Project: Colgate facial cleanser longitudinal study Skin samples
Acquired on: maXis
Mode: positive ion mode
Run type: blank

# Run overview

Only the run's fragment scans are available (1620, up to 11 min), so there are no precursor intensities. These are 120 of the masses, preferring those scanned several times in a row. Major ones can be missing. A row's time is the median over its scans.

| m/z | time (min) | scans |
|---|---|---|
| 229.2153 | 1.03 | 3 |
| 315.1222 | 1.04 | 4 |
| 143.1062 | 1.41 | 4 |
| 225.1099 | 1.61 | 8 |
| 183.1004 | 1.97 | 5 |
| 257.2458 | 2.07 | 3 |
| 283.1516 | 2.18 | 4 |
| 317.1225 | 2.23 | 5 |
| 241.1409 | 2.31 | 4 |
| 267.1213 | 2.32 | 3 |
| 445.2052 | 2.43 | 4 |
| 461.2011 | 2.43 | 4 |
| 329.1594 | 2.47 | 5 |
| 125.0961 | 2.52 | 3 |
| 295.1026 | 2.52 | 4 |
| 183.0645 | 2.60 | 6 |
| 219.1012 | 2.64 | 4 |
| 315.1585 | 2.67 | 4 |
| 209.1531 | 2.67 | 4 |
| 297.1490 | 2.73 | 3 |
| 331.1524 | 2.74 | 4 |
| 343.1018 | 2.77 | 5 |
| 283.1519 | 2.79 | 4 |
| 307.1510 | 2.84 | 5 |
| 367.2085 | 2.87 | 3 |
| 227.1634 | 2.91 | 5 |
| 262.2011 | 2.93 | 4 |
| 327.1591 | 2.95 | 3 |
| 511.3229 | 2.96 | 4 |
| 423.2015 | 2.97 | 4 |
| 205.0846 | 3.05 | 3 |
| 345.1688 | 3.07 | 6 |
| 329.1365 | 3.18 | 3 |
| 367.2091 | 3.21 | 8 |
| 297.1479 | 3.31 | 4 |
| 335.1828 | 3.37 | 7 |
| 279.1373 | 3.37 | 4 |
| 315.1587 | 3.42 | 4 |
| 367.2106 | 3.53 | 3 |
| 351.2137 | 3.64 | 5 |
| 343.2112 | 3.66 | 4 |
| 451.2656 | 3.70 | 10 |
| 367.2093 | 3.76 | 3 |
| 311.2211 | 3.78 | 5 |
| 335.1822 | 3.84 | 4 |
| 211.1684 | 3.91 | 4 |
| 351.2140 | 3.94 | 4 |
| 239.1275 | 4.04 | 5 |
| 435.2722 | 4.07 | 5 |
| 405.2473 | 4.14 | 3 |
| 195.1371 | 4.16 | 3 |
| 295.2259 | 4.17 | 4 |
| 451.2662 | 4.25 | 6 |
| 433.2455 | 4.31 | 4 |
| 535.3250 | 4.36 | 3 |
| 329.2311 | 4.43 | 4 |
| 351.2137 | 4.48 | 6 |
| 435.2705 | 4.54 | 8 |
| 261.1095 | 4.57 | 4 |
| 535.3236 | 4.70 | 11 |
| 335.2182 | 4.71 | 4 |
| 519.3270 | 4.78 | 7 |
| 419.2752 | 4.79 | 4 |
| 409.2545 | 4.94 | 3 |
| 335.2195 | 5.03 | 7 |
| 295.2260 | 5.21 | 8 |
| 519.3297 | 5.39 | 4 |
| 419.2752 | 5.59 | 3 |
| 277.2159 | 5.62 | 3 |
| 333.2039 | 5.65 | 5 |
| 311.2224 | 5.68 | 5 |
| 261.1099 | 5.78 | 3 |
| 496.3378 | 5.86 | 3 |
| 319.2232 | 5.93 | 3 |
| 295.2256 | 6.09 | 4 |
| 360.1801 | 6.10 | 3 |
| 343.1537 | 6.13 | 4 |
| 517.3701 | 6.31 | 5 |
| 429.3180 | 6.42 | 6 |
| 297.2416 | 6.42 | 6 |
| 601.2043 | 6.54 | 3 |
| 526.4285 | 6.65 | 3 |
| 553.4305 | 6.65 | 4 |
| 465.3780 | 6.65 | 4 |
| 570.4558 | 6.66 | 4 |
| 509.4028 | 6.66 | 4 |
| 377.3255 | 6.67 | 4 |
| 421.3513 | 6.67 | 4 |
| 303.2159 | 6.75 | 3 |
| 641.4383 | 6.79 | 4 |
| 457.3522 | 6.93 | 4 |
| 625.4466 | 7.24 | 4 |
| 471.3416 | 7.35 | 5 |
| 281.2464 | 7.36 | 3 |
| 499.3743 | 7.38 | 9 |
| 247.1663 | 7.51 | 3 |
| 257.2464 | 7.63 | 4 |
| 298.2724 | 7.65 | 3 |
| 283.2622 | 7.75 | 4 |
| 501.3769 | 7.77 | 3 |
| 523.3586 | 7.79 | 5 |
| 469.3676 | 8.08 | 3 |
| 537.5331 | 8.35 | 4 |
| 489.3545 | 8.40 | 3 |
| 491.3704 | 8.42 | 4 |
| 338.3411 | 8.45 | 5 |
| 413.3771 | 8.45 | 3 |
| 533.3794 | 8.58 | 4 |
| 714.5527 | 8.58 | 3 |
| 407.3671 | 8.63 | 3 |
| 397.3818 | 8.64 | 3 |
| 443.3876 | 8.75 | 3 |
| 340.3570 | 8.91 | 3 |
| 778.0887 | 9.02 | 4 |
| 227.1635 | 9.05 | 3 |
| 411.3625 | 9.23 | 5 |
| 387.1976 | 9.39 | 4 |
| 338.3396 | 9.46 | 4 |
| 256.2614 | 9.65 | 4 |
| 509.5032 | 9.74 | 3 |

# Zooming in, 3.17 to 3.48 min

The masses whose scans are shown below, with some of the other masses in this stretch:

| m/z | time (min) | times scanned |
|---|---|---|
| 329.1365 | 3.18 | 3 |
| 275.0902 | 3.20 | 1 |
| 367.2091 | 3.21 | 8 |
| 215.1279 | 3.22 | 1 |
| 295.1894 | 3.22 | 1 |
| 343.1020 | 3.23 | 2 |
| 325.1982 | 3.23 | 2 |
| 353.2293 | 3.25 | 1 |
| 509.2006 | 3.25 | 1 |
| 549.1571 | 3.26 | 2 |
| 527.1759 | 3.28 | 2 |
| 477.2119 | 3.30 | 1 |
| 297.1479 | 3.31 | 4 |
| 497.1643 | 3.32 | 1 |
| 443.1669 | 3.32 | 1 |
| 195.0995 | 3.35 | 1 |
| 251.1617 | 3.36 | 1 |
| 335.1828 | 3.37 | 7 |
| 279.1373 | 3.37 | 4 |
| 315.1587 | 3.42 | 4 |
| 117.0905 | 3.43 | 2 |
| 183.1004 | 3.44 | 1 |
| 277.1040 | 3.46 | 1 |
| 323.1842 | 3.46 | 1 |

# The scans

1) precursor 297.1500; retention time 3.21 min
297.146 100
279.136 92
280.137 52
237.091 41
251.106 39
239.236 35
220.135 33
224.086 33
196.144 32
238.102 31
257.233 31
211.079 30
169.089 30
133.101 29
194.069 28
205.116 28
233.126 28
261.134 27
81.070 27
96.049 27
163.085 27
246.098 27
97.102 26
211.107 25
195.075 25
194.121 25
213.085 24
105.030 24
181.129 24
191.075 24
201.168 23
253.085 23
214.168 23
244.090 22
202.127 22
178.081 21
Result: Best ion formula, uncertain: C19H21O3+. A better scan would help confirm this. Some main peaks are unassigned, so the spectrum may be mixed.

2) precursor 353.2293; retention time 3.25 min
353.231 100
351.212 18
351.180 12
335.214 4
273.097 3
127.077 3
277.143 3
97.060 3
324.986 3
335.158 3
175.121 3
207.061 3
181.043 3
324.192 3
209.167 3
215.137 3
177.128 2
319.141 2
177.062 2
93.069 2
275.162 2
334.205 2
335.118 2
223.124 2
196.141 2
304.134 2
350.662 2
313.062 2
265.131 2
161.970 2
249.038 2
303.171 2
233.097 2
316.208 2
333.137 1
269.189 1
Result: Best ion formula, uncertain: C20H33O5+. A better scan would help confirm this.

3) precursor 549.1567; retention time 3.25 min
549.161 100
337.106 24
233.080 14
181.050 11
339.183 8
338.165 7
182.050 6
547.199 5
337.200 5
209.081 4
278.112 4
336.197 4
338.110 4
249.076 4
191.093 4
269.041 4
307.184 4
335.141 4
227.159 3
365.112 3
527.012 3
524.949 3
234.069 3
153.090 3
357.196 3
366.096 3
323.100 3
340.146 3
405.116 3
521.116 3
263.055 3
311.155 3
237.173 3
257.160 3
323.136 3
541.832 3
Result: Best ion formula, uncertain: C24H30NaO13+. A better scan would help confirm this. (p = 0.79).
Peaks:
- 549.161: C24H30NaO13+ precursor
- 337.106: C18H18NaO5+
- 269.041: C13H10NaO5+
- 263.055: C13H11O6+
- 249.076: C13H13O5+
- 233.080: C13H13O4+
- 209.081: C11H13O4+
- 181.050: C9H9O4+

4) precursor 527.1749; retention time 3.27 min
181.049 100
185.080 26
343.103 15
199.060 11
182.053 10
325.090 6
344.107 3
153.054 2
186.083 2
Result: [M+H]+ of C24H30O13; a weak lead is COc1cc(C(=O)OCC2OC(Oc3cc(OC)c(OC)c(OC)c3)C(O)C(O)C2O)cc(OC)c1O or something close to it. (p = 0.53).
Candidates for C24H30O13 [M+H]+, with the chance of each:
- COc1cc(C(=O)OCC2OC(Oc3cc(OC)c(OC)c(OC)c3)C(O)C(O)C2O)cc(OC)c1O 0.12
- COc1cc(OC)c(OC2OC(COC(=O)c3cc(OC)c(O)c(OC)c3)C(O)C(O)C2O)c(OC)c1 (in silico) 0.04
- none of these 0.84
Peaks:
- 343.103: C15H19O9+ loss of C9H12O4
- 325.090: C15H17O8+
- 199.060: C9H11O5+
- 185.080: C9H13O4+
- 181.049: C9H9O4+

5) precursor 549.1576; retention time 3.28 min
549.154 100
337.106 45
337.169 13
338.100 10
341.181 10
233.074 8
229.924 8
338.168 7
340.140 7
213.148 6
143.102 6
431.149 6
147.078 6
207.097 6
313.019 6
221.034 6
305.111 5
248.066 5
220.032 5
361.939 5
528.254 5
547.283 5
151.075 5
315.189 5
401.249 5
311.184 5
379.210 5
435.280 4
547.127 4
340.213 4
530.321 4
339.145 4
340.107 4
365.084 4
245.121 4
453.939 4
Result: Appears at about the same time as scan 4, and the two masses fit one molecule, C24H30O13, as [M+H]+ there and [M+Na]+ here. That would make the ion C24H30NaO13+.

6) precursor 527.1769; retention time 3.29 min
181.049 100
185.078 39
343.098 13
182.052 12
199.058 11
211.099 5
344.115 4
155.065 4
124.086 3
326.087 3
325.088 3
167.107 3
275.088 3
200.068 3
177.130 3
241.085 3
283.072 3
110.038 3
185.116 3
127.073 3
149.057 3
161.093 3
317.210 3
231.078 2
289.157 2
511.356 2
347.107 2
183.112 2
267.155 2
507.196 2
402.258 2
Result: Ion C24H31O13+, likely [M+H]+ of C24H30O13; structure open. A better scan would help confirm this. (p = 0.76).
Candidates for C24H30O13 [M+H]+, with the chance of each:
- COc1cc(C(=O)OCC2OC(Oc3cc(OC)c(OC)c(OC)c3)C(O)C(O)C2O)cc(OC)c1O 0.16
- COc1cc(OC)c(OC2OC(COC(=O)c3cc(OC)c(O)c(OC)c3)C(O)C(O)C2O)c(OC)c1 (in silico) 0.03
- none of these 0.81
Peaks:
- 181.049: C9H9O4+

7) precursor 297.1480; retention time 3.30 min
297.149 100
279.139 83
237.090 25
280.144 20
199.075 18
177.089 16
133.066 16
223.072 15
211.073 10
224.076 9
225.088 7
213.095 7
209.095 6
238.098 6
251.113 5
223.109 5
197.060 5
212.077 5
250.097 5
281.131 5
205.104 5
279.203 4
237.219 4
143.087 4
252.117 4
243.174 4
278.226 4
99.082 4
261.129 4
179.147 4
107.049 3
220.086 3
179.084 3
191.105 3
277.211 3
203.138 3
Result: Composition C19H21O3+; not identified further. (p = 0.99).
Candidates for C19H20O3 [M+H]+, with the chance of each:
- Cryptotanshinone, CC1COC2=C1C(=O)C(=O)c1c2ccc2c1CCCC2(C)C 0.10
- none of these 0.90
Peaks:
- 297.149: C19H21O3+ precursor
- 279.139: C19H19O2+ loss of H2O
- 261.129: C19H17O+ loss of 2 H2O
- 237.090: C16H13O2+ loss of C3H8O
- 209.095: C15H13O+ loss of C4H8O2
- 199.075: C13H11O2+ loss of C6H10O
- 197.060: C13H9O2+ loss of C6H12O
- 179.084: C14H11+ loss of C5H10O3
- 177.089: C11H13O2+ loss of C8H8O
- 107.049: C7H7O+ loss of C12H14O2

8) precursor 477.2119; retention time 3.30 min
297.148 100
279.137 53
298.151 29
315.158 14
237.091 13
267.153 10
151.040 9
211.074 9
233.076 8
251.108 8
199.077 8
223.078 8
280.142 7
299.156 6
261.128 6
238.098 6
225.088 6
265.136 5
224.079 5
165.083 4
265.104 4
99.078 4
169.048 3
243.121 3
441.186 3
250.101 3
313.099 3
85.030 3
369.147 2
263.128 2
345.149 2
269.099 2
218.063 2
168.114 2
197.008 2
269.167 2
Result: [M+H]+ of C25H32O9; a weak lead is OCC1OC(OC2CCc3ccc(O)c(c3)-c3cc(ccc3O)CCC(O)C2)C(O)C(O)C1O or something close to it. (p = 0.50).
Peaks:
- 315.158: C19H23O4+ loss of C6H10O5
- 297.148: C19H21O3+ loss of C6H12O6
- 279.137: C19H19O2+ loss of C6H14O7
- 261.128: C19H17O+
- 251.108: C17H15O2+
- 237.091: C16H13O2+
- 211.074: C14H11O2+
- 151.040: C8H7O3+

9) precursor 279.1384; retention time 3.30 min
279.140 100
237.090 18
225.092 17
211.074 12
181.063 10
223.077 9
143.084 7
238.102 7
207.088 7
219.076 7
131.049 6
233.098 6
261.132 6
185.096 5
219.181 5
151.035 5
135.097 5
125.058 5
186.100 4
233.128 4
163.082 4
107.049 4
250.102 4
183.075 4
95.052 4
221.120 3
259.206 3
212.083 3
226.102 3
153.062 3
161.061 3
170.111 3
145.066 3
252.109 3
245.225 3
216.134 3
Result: Best ion formula, uncertain: C19H19O2+.

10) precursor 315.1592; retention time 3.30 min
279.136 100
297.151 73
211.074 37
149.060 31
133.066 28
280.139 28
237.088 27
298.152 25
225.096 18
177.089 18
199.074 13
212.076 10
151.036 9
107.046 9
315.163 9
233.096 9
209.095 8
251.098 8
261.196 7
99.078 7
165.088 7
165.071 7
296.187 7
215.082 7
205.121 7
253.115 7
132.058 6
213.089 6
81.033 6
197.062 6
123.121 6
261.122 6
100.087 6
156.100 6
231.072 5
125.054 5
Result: Ion C19H23O4+, likely [M+H]+ of C19H22O4; structure open. (p = 0.83).
Peaks:
- 279.136: C19H19O2+ loss of 2 H2O
- 233.096: C17H13O+
- 213.089: C14H13O2+ loss of C5H10O2
- 211.074: C14H11O2+ loss of C5H12O2
- 209.095: C15H13O+ loss of C4H10O3
- 205.121: C13H17O2+ loss of C6H6O2
- 199.074: C13H11O2+ loss of C6H12O2
- 165.071: C13H9+ loss of C6H14O4
- 149.060: C9H9O2+ loss of C10H14O2
- 133.066: C9H9O+ loss of C10H14O3
- 81.033: C5H5O+

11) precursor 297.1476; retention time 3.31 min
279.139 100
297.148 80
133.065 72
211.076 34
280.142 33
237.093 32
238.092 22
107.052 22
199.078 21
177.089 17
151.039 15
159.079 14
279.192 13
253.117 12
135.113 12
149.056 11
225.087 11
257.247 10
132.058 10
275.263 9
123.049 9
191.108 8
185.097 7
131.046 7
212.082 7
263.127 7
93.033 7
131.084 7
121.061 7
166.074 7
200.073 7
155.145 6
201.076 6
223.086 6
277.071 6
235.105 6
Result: Composition C19H21O3+; not identified further. A better scan would help confirm this. (p = 0.97).
Peaks:
- 297.148: C19H21O3+ precursor
- 279.139: C19H19O2+ loss of H2O
- 211.076: C14H11O2+ loss of C5H10O
- 191.108: C12H15O2+ loss of C7H6O
- 159.079: C11H11O+ loss of C8H10O2
- 151.039: C8H7O3+ loss of C11H14
- 133.065: C9H9O+ loss of C10H12O2
- 131.084: C10H11+ loss of C9H10O3
- 93.033: C6H5O+

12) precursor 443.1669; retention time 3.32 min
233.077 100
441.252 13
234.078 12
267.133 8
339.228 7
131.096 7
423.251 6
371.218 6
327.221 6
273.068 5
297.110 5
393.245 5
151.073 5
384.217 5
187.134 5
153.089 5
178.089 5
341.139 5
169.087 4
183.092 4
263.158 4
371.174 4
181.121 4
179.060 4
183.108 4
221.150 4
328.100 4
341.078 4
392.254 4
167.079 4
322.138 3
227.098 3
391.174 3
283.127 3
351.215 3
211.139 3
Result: Best ion formula, uncertain: C22H28NaO8+. (p = 0.83).
Peaks:
- 341.139: C20H21O5+
- 297.110: C16H18NaO4+ loss of C6H10O4
- 233.077: C11H14NaO4+
- 187.134: C10H19O3+
- 169.087: C9H13O3+
- 153.089: C7H14NaO2+
- 151.073: C7H12NaO2+

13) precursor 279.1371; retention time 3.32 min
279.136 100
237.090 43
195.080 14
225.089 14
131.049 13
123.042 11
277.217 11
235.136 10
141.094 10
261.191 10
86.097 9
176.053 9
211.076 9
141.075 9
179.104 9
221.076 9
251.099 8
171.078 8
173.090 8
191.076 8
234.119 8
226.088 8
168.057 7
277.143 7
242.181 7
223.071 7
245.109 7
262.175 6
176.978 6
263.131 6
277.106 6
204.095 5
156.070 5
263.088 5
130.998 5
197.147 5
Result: Neutral losses: C3H6 to 237.090, C5H8 to 211.076. Low-mass fragments fit 86.097 C5H12N+. Possible markers: 86.097 (leucine or isoleucine immonium).

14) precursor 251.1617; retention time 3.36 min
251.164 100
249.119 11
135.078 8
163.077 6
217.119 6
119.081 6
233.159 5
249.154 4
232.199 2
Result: Best ion formula, uncertain: C15H23O3+. A better scan would help confirm this.

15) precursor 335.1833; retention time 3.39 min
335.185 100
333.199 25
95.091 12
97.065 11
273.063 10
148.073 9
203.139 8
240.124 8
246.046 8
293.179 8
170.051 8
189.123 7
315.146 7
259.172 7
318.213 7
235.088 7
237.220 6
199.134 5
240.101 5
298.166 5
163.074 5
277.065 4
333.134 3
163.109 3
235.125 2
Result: Best ion formula, uncertain: C19H27O5+. A better scan would help confirm this.

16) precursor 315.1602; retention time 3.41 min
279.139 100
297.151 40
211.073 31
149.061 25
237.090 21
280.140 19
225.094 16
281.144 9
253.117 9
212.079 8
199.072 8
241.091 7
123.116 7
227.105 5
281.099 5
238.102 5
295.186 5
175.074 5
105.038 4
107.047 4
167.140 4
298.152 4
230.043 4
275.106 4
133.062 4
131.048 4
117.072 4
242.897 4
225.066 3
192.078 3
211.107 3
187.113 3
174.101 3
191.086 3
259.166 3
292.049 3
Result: Composition C19H23O4+; not identified further. A better scan would help confirm this.

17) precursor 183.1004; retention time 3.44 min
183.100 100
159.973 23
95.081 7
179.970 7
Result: Best ion formula, uncertain: C10H15O3+. A better scan would help confirm this.

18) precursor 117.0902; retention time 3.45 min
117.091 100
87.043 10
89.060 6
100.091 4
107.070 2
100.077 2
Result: Ion C6H13O2+, likely [M+H]+ of C6H12O2; structure open. (p = 0.87).
Candidates for C6H12O2 [M+H]+, with the chance of each:
- 3-ethylcyclobutane-1,2-diol, CCC1CC(O)C1O 0.24
- ethyl butanoate, CCCC(=O)OCC 0.09
- Ethyl isobutyrate, CCOC(=O)C(C)C 0.06
- none of these 0.61
Peaks:
- 117.091: C6H13O2+ precursor
- 89.060: C4H9O2+ loss of C2H4
- 87.043: C4H7O2+ loss of C2H6

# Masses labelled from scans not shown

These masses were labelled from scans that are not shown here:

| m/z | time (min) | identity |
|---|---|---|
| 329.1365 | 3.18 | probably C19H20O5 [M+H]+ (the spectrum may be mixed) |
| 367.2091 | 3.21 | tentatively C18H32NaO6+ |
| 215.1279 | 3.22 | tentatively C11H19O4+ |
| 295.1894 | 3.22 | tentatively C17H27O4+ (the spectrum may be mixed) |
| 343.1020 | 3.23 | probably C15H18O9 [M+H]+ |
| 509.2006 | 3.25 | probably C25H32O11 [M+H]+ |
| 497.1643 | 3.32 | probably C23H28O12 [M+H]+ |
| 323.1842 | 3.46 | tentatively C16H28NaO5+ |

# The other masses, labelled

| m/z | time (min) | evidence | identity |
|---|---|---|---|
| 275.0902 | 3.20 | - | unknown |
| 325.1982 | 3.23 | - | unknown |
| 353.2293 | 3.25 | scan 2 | tentatively C20H33O5+ |
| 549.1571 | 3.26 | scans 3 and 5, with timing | probably [M+Na]+ of the molecule that gives 527.1759 (C24H30O13) |
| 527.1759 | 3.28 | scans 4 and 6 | tentatively COc1cc(C(=O)OCC2OC(Oc3cc(OC)c(OC)c(OC)c3)C(O)C(O)C2O)cc(OC)c1O or an isomer, C24H30O13 [M+H]+ |
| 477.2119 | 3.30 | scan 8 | tentatively OCC1OC(OC2CCc3ccc(O)c(c3)-c3cc(ccc3O)CCC(O)C2)C(O)C(O)C1O or an isomer, C25H32O9 [M+H]+ |
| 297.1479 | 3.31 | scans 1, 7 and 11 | tentatively C19H21O3+ (the spectrum may be mixed) |
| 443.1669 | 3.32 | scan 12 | tentatively C22H28NaO8+ |
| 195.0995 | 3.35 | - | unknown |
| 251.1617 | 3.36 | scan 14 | tentatively C15H23O3+ |
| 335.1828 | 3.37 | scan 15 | tentatively C19H27O5+ |
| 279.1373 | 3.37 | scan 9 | tentatively C19H19O2+ |
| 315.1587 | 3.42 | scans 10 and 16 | probably C19H22O4 [M+H]+ |
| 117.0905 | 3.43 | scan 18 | probably C6H12O2 [M+H]+ |
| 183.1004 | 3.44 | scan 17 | tentatively C10H15O3+ |
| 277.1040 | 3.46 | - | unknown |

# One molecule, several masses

- At 3.28 min, 2 masses probably come from one molecule, tentatively COc1cc(C(=O)OCC2OC(Oc3cc(OC)c(OC)c(OC)c3)C(O)C(O)C2O)cc(OC)c1O or an isomer (C24H30O13): 527.1759 [M+H]+ and 549.1571 [M+Na]+.